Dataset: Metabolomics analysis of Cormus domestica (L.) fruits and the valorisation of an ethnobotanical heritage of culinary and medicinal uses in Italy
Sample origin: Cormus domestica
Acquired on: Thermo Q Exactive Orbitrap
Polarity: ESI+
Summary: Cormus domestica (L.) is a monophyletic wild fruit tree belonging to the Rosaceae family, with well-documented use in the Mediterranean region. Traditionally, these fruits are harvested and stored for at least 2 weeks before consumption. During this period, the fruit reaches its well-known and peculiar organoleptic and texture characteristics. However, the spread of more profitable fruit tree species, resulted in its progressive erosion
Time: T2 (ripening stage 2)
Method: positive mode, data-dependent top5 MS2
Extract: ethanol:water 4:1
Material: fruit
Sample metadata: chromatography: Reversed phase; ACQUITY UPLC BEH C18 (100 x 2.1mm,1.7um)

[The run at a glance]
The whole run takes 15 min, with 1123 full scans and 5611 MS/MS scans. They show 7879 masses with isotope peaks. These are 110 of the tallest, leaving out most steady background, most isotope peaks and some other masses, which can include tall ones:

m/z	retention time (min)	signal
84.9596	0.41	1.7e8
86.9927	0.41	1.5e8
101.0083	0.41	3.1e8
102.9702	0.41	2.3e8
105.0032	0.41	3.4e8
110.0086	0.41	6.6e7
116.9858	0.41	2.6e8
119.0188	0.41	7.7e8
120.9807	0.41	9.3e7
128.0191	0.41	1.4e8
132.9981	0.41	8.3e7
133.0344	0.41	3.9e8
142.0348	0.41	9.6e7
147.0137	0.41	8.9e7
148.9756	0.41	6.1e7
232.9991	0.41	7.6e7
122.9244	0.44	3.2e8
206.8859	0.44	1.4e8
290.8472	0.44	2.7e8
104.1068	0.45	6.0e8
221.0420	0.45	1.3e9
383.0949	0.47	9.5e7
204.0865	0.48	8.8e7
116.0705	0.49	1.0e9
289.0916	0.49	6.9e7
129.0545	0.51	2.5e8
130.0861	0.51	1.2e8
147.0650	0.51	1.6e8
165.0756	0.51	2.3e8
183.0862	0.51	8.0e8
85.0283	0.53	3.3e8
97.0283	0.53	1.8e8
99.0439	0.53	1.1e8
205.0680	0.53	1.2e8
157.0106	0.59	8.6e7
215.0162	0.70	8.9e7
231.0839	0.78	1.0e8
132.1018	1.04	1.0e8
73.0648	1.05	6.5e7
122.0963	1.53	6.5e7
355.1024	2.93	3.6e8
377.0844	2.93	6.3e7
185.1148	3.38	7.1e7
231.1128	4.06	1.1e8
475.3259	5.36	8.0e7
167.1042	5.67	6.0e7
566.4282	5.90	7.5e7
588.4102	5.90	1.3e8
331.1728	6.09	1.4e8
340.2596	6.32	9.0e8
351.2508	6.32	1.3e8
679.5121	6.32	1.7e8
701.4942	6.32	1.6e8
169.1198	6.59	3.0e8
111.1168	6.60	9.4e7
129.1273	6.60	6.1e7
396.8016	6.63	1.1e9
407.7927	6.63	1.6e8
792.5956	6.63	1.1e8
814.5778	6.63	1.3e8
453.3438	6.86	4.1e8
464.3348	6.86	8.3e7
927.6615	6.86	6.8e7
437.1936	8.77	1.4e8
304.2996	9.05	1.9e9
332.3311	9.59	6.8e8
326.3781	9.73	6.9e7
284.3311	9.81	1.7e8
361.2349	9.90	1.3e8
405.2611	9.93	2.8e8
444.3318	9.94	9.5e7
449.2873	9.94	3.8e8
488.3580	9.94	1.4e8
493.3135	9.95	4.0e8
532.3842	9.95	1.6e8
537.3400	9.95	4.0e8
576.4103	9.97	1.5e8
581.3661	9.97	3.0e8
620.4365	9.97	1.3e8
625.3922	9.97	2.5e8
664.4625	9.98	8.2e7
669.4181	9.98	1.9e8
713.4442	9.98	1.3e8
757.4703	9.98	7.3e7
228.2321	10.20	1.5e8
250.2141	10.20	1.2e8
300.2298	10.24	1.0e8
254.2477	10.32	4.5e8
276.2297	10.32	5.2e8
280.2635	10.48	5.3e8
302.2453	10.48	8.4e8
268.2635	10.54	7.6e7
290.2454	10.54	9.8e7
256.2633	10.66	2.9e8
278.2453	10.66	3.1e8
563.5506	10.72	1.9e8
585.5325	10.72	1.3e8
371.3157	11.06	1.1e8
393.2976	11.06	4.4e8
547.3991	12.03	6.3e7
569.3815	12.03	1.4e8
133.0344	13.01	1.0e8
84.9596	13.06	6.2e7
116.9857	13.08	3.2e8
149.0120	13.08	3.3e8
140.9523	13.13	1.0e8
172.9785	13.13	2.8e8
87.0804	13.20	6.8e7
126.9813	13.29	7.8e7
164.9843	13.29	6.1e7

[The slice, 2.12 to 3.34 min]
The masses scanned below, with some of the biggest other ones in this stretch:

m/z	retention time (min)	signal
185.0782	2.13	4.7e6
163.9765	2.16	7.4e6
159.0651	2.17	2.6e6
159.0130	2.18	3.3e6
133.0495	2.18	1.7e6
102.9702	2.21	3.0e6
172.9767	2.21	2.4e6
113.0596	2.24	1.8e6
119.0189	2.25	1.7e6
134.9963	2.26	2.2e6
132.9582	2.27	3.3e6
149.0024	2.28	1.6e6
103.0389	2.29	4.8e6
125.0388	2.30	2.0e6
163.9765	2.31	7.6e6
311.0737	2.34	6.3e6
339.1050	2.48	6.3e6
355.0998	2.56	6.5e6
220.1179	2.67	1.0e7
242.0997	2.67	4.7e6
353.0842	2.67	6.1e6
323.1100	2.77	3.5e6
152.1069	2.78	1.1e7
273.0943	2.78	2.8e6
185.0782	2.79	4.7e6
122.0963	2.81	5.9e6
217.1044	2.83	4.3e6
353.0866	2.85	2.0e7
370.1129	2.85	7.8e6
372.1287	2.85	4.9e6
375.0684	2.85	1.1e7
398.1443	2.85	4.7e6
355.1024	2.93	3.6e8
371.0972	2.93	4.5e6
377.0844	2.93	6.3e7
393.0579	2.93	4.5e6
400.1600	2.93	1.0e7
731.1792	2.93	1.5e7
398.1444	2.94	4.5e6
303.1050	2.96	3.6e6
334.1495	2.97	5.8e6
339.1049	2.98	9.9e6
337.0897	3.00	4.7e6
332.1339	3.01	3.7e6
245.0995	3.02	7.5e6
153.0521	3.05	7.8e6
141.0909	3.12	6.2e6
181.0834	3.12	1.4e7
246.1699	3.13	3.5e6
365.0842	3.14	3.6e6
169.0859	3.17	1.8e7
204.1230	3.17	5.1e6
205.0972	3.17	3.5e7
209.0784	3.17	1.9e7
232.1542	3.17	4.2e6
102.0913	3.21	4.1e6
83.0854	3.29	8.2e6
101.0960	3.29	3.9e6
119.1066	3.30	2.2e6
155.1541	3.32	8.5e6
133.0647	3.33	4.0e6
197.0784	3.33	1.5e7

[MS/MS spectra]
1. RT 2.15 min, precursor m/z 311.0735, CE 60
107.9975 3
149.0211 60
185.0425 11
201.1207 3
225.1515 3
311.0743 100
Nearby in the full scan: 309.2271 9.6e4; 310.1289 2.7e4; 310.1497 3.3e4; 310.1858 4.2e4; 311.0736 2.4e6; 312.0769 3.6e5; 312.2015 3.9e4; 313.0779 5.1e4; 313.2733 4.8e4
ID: Tentatively Cc1occc(=O)c1OC1OC(CO)C(O)C(O)C1O or a related isomer (C12H16O8, [M+Na]+). Estimated probability 0.53.
Peak assignments: 149.0211 C6H6NaO3+; 185.0425 C6H10NaO5+; 311.0743 C12H16NaO8+ (precursor)
Chance of each structure for C12H16O8 [M+Na]+: Cc1occc(=O)c1OC1OC(CO)C(O)C(O)C1O (0.38); Glucosylisomaltol, CC(=O)c1occc1OC1OC(CO)C(O)C(O)C1O (0.10); 4-(beta-d-glucopyranosyloxy)-6-methyl-2h-pyran-2-one, Cc1cc(OC2OC(CO)C(O)C(O)C2O)cc(=O)o1 (0.04); none of these (0.48)

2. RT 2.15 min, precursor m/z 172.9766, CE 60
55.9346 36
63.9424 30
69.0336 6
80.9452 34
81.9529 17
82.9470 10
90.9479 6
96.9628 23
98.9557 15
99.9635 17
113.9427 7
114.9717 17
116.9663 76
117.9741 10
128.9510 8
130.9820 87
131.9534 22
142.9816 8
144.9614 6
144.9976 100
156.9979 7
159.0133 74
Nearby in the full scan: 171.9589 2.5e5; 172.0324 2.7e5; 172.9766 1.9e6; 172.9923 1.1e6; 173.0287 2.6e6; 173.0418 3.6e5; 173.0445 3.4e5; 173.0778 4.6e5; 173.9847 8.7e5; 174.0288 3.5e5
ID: Reads as inorganic or metal-containing ion. Estimated probability 0.80. The spectrum may be mixed.

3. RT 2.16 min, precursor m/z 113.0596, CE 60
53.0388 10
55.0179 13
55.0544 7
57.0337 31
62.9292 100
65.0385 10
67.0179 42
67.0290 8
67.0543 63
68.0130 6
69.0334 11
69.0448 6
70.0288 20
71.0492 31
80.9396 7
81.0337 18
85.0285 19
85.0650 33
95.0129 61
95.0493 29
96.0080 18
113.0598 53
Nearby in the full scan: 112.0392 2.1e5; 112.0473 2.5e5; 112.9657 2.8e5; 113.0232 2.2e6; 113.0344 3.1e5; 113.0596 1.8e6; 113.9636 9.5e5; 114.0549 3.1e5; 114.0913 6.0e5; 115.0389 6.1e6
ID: Ion C6H9O2+, likely [M+H]+ of C6H8O2; structure open. Estimated probability 0.85. The spectrum may be mixed.
Peak assignments: 53.0388 C4H5+ (loss of C2H4O2); 55.0179 C3H3O+ (loss of C3H6O); 55.0544 C4H7+ (loss of C2H2O2); 57.0337 C3H5O+ (loss of C3H4O); 65.0385 C5H5+ (loss of CH4O2); 67.0179 C4H3O+ (loss of C2H6O); 67.0543 C5H7+ (loss of CH2O2); 69.0334 C4H5O+ (loss of C2H4O); 71.0492 C4H7O+ (loss of C2H2O); 81.0337 C5H5O+ (loss of CH4O); 85.0285 C4H5O2+ (loss of C2H4); 85.0650 C5H9O+ (loss of CO); 95.0493 C6H7O+ (loss of H2O); 113.0598 C6H9O2+ (precursor)

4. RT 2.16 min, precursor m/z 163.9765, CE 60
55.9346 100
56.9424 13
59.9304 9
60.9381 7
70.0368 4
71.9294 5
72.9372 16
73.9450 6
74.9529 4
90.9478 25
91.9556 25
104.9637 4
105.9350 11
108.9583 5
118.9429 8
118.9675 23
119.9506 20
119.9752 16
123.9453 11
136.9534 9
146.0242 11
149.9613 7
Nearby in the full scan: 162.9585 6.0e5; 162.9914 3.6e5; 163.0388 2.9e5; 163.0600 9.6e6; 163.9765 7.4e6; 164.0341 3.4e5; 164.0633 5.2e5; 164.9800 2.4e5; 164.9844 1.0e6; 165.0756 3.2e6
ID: Reads as inorganic or metal-containing ion. Estimated probability 0.80.

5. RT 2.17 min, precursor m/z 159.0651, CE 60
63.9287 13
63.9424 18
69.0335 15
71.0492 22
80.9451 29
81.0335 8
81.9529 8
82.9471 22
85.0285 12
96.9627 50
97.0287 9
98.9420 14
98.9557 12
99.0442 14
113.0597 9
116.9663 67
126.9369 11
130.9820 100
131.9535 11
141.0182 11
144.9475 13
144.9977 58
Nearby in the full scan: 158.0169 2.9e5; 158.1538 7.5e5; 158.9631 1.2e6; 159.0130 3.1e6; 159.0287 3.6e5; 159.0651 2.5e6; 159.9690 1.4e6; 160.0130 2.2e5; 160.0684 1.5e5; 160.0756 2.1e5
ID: Ion formula probably C7H11O4+. Much of the strong signal is not assigned to this ion. The spectrum may be mixed.

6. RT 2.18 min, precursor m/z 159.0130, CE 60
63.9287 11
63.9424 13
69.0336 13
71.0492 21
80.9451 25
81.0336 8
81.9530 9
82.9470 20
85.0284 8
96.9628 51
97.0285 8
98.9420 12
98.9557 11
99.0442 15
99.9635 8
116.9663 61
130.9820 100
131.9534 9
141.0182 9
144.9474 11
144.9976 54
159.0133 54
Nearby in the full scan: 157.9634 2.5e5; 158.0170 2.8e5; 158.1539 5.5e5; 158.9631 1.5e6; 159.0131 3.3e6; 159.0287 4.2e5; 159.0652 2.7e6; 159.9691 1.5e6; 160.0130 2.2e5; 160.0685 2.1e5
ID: Reads as inorganic or metal-containing ion. Estimated probability 0.80. The spectrum may be mixed.

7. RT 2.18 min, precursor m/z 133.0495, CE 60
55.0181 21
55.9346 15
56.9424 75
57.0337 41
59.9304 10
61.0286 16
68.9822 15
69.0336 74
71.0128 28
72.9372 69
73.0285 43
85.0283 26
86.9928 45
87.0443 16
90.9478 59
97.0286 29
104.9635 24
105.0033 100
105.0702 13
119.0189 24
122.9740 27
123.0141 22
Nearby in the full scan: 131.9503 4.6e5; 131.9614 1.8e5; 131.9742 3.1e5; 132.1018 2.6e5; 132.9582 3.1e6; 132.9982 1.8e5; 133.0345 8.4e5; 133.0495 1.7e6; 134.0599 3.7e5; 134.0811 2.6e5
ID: Ion formula C5H9O4+; adduct and structure open. Much of the strong signal is not assigned to this ion. The spectrum may be mixed.

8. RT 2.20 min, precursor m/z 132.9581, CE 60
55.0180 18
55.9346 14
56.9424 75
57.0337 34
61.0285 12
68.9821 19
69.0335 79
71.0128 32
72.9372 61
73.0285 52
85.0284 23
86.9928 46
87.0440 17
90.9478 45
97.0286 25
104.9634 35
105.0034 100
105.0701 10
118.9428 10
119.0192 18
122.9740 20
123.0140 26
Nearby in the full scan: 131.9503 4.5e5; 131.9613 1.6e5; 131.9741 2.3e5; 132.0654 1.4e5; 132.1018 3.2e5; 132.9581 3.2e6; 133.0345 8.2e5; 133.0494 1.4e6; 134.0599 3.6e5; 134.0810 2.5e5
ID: Probably not a sample metabolite as such: iron adduct ion, FeC2H5O3+. Estimated probability 0.97.

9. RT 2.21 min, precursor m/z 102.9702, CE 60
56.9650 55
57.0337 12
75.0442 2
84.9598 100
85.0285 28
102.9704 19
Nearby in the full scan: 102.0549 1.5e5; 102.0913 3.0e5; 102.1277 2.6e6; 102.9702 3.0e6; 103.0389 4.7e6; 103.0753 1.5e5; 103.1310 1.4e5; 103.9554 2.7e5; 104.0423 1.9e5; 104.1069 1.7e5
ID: Reads as inorganic or metal-containing ion. Estimated probability 0.80. The spectrum may be mixed.

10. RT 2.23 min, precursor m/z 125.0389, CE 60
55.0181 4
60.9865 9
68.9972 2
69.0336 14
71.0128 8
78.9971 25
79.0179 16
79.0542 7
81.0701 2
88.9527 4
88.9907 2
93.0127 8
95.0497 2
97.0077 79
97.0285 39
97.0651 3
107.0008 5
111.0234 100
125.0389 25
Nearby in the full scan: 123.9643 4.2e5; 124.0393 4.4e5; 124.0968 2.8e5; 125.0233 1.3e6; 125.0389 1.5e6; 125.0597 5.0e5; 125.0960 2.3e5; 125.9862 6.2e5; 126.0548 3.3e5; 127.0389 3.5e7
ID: Probably not a sample metabolite as such: aluminium adduct ion, AlC2H10O4+. Estimated probability 0.86. The spectrum may be mixed.

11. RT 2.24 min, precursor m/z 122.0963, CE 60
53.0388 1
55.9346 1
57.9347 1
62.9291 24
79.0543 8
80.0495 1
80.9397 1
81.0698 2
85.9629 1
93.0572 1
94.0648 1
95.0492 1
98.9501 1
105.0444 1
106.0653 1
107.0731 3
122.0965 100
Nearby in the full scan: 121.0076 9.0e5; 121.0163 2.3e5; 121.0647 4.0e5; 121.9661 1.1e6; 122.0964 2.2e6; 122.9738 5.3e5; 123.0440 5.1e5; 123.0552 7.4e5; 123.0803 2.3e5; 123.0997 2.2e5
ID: Ion C8H12N+, likely [M+H]+ of C8H11N; structure open.

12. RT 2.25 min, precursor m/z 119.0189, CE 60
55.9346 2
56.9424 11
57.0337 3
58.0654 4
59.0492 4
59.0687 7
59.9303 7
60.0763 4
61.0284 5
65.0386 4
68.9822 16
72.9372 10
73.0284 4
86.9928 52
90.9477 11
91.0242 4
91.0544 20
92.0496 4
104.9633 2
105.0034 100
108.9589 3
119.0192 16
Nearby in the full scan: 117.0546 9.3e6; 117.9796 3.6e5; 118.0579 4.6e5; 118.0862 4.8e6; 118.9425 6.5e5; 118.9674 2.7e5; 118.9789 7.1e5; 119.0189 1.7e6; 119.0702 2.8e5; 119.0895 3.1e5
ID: Probably not a sample metabolite as such: magnesium adduct ion, MgC2H7O4+. Estimated probability 0.82. The spectrum may be mixed.

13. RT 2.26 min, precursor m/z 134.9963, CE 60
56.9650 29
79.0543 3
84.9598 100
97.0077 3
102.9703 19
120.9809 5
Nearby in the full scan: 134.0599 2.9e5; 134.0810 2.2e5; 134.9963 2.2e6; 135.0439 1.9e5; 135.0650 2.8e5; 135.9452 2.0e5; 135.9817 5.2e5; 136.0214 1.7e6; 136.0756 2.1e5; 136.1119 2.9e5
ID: Probably not a sample metabolite as such: calcium adduct ion, CaC2H7O4+. Estimated probability 0.78.

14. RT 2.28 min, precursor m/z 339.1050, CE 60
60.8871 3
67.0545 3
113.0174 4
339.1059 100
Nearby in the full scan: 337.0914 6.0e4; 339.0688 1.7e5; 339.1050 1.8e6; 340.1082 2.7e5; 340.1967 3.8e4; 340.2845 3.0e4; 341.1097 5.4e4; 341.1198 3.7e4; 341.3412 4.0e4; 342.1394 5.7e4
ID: Ion formula probably C14H20NaO8+. This scan alone may not settle the call.

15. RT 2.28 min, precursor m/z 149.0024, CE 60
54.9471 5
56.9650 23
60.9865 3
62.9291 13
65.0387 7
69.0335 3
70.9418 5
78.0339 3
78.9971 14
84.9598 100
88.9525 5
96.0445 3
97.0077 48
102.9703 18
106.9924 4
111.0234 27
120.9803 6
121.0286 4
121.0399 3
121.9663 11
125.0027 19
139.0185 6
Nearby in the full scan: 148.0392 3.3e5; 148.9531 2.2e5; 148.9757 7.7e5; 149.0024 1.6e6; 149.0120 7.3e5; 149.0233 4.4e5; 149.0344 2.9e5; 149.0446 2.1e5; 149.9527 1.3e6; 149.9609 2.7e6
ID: Probably not a sample metabolite as such: calcium adduct ion, CaC5H5N2O+. This scan alone may not settle the call. Estimated probability 0.69. The spectrum may be mixed.

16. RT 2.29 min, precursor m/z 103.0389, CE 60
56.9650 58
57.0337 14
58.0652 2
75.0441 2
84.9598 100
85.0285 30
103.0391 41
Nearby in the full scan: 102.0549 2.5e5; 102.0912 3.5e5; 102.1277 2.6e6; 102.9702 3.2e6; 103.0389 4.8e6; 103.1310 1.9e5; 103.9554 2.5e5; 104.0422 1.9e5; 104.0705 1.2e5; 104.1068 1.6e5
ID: Ion C4H7O3+, likely [M+H]+ of C4H6O3; structure open. Much of the strong signal is not assigned to this ion.

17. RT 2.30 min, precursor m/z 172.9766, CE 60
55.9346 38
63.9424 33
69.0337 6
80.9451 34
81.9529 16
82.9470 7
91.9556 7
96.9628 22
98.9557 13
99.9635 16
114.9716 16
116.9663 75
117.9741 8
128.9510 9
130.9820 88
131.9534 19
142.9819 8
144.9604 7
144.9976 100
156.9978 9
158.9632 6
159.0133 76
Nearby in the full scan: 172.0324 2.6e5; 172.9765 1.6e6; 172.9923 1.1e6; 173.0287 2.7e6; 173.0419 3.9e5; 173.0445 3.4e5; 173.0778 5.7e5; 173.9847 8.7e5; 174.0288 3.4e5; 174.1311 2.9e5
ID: Reads as inorganic or metal-containing ion. Estimated probability 0.80. The spectrum may be mixed.

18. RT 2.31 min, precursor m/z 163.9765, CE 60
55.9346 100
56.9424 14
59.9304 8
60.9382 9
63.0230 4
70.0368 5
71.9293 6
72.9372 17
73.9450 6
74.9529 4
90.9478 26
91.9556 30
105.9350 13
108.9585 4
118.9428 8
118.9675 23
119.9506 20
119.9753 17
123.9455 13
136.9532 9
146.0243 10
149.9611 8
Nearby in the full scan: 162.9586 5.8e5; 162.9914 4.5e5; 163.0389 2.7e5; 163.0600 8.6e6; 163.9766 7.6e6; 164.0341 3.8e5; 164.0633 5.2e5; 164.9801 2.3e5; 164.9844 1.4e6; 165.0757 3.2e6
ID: Reads as inorganic or metal-containing ion. Estimated probability 0.80.

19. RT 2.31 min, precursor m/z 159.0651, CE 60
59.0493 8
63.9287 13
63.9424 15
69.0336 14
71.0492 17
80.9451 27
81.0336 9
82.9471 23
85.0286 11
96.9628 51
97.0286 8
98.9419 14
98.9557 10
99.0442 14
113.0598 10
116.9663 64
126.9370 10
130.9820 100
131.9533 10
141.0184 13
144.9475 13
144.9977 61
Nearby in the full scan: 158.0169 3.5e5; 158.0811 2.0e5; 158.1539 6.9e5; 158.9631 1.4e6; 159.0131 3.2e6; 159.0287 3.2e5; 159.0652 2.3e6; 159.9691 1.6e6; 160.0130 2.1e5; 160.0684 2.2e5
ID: Ion formula probably C7H11O4+. Much of the strong signal is not assigned to this ion. The spectrum may be mixed.

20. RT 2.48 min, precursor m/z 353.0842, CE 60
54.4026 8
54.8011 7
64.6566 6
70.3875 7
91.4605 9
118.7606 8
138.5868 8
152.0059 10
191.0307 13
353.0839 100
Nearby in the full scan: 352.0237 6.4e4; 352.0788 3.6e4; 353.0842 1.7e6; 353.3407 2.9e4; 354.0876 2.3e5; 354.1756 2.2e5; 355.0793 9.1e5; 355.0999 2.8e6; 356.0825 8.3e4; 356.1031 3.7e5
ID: Ion formula probably C14H18NaO9+. This scan alone may not settle the call.

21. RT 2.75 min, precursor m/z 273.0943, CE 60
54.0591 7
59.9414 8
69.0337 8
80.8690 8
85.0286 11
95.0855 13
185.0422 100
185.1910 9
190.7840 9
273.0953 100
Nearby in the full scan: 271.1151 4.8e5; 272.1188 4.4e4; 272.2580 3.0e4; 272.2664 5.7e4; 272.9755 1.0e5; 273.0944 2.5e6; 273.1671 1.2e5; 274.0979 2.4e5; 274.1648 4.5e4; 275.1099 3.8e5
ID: Ion formula probably C10H18NaO7+. This scan alone may not settle the call. Estimated probability 0.75.
Peak assignments: 69.0337 C4H5O+; 85.0286 C4H5O2+; 95.0855 C7H11+; 185.0422 C6H10NaO5+ (loss of C4H8O2); 273.0953 C10H18NaO7+ (precursor)

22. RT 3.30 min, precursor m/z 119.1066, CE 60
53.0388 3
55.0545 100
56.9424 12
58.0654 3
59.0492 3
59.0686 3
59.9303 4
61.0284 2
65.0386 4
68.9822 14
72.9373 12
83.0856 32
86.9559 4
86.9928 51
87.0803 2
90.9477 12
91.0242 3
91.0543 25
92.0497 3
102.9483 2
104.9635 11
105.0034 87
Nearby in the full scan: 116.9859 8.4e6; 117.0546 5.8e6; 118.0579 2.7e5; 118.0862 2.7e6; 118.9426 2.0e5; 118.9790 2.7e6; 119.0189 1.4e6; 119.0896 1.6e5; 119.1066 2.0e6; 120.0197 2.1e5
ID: Ion C6H15O2+, likely [M+H]+ of C6H14O2; structure open. Much of the strong signal is not assigned to this ion. The spectrum may be mixed.

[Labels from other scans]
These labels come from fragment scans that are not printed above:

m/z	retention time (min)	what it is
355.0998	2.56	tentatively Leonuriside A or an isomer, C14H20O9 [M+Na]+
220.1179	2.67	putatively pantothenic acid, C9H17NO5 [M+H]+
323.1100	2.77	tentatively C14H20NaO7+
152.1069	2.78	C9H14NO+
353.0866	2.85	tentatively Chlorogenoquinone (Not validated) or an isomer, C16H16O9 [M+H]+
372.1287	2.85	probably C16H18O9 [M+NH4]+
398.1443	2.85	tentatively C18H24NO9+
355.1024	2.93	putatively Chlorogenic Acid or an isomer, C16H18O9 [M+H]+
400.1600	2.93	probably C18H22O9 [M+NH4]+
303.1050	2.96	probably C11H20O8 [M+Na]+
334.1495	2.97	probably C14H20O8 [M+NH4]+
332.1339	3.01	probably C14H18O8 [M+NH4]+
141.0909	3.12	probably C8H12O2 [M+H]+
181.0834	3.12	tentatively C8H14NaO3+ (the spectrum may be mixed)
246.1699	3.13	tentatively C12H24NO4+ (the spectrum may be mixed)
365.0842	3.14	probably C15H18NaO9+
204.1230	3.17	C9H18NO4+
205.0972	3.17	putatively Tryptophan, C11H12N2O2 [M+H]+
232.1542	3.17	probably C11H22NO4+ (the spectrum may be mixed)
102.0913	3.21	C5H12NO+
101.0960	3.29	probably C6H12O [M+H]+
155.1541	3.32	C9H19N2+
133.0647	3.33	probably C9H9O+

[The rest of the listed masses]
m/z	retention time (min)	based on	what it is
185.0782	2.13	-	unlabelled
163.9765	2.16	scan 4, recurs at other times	probably an inorganic or metal-containing ion (perhaps background, or a peak's tail)
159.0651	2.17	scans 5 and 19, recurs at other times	tentatively C7H11O4+ (the spectrum may be mixed) (perhaps background, or a peak's tail)
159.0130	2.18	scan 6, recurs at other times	probably an inorganic or metal-containing ion (perhaps background, or a peak's tail)
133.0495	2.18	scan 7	probably C5H9O4+ (the spectrum may be mixed)
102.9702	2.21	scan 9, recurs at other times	probably an inorganic or metal-containing ion (perhaps background, or a peak's tail)
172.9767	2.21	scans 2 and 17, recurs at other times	probably an inorganic or metal-containing ion (perhaps background, or a peak's tail)
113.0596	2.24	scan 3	probably C6H8O2 [M+H]+ (the spectrum may be mixed)
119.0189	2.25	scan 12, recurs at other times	probably a magnesium adduct ion (perhaps background, or a peak's tail)
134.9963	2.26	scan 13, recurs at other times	probably a calcium adduct ion (perhaps background, or a peak's tail)
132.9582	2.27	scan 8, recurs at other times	probably an iron adduct ion (perhaps background, or a peak's tail)
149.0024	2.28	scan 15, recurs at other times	probably a calcium adduct ion (perhaps background, or a peak's tail)
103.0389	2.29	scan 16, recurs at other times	probably C4H6O3 [M+H]+ (the spectrum may be mixed) (perhaps background, or a peak's tail)
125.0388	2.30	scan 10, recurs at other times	probably an aluminium adduct ion (perhaps background, or a peak's tail)
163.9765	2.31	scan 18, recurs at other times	probably an inorganic or metal-containing ion (perhaps background, or a peak's tail)
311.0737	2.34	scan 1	tentatively Cc1occc(=O)c1OC1OC(CO)C(O)C(O)C1O or an isomer, C12H16O8 [M+Na]+
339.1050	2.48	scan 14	tentatively C14H20NaO8+
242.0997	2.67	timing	probably [M+Na]+ of the molecule that gives 220.1179 (putatively pantothenic acid)
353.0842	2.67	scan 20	tentatively C14H18NaO9+
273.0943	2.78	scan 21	tentatively C10H18NaO7+
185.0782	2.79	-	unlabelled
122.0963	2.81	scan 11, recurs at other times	probably C8H11N [M+H]+ (perhaps background, or a peak's tail)
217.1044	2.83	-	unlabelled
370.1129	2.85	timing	probably [M+NH4]+ of the molecule that gives 353.0866 (tentatively Chlorogenoquinone (Not validated) or an isomer)
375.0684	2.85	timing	probably [M+Na]+ of the molecule that gives 353.0866 (tentatively Chlorogenoquinone (Not validated) or an isomer)
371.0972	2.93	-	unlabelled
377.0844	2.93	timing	probably [M+Na]+ of the molecule that gives 355.1024 (putatively Chlorogenic Acid or an isomer)
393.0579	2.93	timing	probably [M+K]+ of the molecule that gives 355.1024 (putatively Chlorogenic Acid or an isomer)
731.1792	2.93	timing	probably [2M+Na]+ of the molecule that gives 355.1024 (putatively Chlorogenic Acid or an isomer)
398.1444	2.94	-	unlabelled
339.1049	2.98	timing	probably [M+Na]+ of the molecule that gives 334.1495 (C14H20O8)
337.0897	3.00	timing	probably [M+Na]+ of the molecule that gives 332.1339 (C14H18O8)
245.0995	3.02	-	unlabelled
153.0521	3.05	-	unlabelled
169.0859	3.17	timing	probably [M+H-H2O]+ of the molecule that gives 204.1230 (C9H14O4)
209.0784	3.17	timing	probably [M+Na]+ of the molecule that gives 204.1230 (C9H14O4)
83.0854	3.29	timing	probably [M+H-2H2O]+ of the molecule that gives 119.1066 (C6H14O2)
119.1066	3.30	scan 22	probably C6H14O2 [M+H]+ (the spectrum may be mixed)
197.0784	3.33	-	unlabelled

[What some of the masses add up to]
- At 2.67 min, 2 masses probably come from one molecule, putatively pantothenic acid (C9H17NO5): 220.1179 [M+H]+ and 242.0997 [M+Na]+.
- At 2.85 min, 3 masses probably come from one molecule, tentatively Chlorogenoquinone (Not validated) or an isomer (C16H16O9): 353.0866 [M+H]+, 375.0684 [M+Na]+ and 370.1129 [M+NH4]+.
- At 2.93 min, 4 masses probably come from one molecule, putatively Chlorogenic Acid or an isomer (C16H18O9): 355.1024 [M+H]+, 377.0844 [M+Na]+, 393.0579 [M+K]+ and 731.1792 [2M+Na]+.
- At 2.97 min, 2 masses probably come from one molecule, C14H20O8: 334.1495 [M+NH4]+ and 339.1049 [M+Na]+.
- At 3.01 min, 2 masses probably come from one molecule, C14H18O8: 332.1339 [M+NH4]+ and 337.0897 [M+Na]+.
- At 3.17 min, 3 masses probably come from one molecule, C9H14O4: 204.1230 [M+NH4]+, 209.0784 [M+Na]+ and 169.0859 [M+H-H2O]+.
- At 3.30 min, 2 masses probably come from one molecule, C6H14O2: 119.1066 [M+H]+ and 83.0854 [M+H-2H2O]+.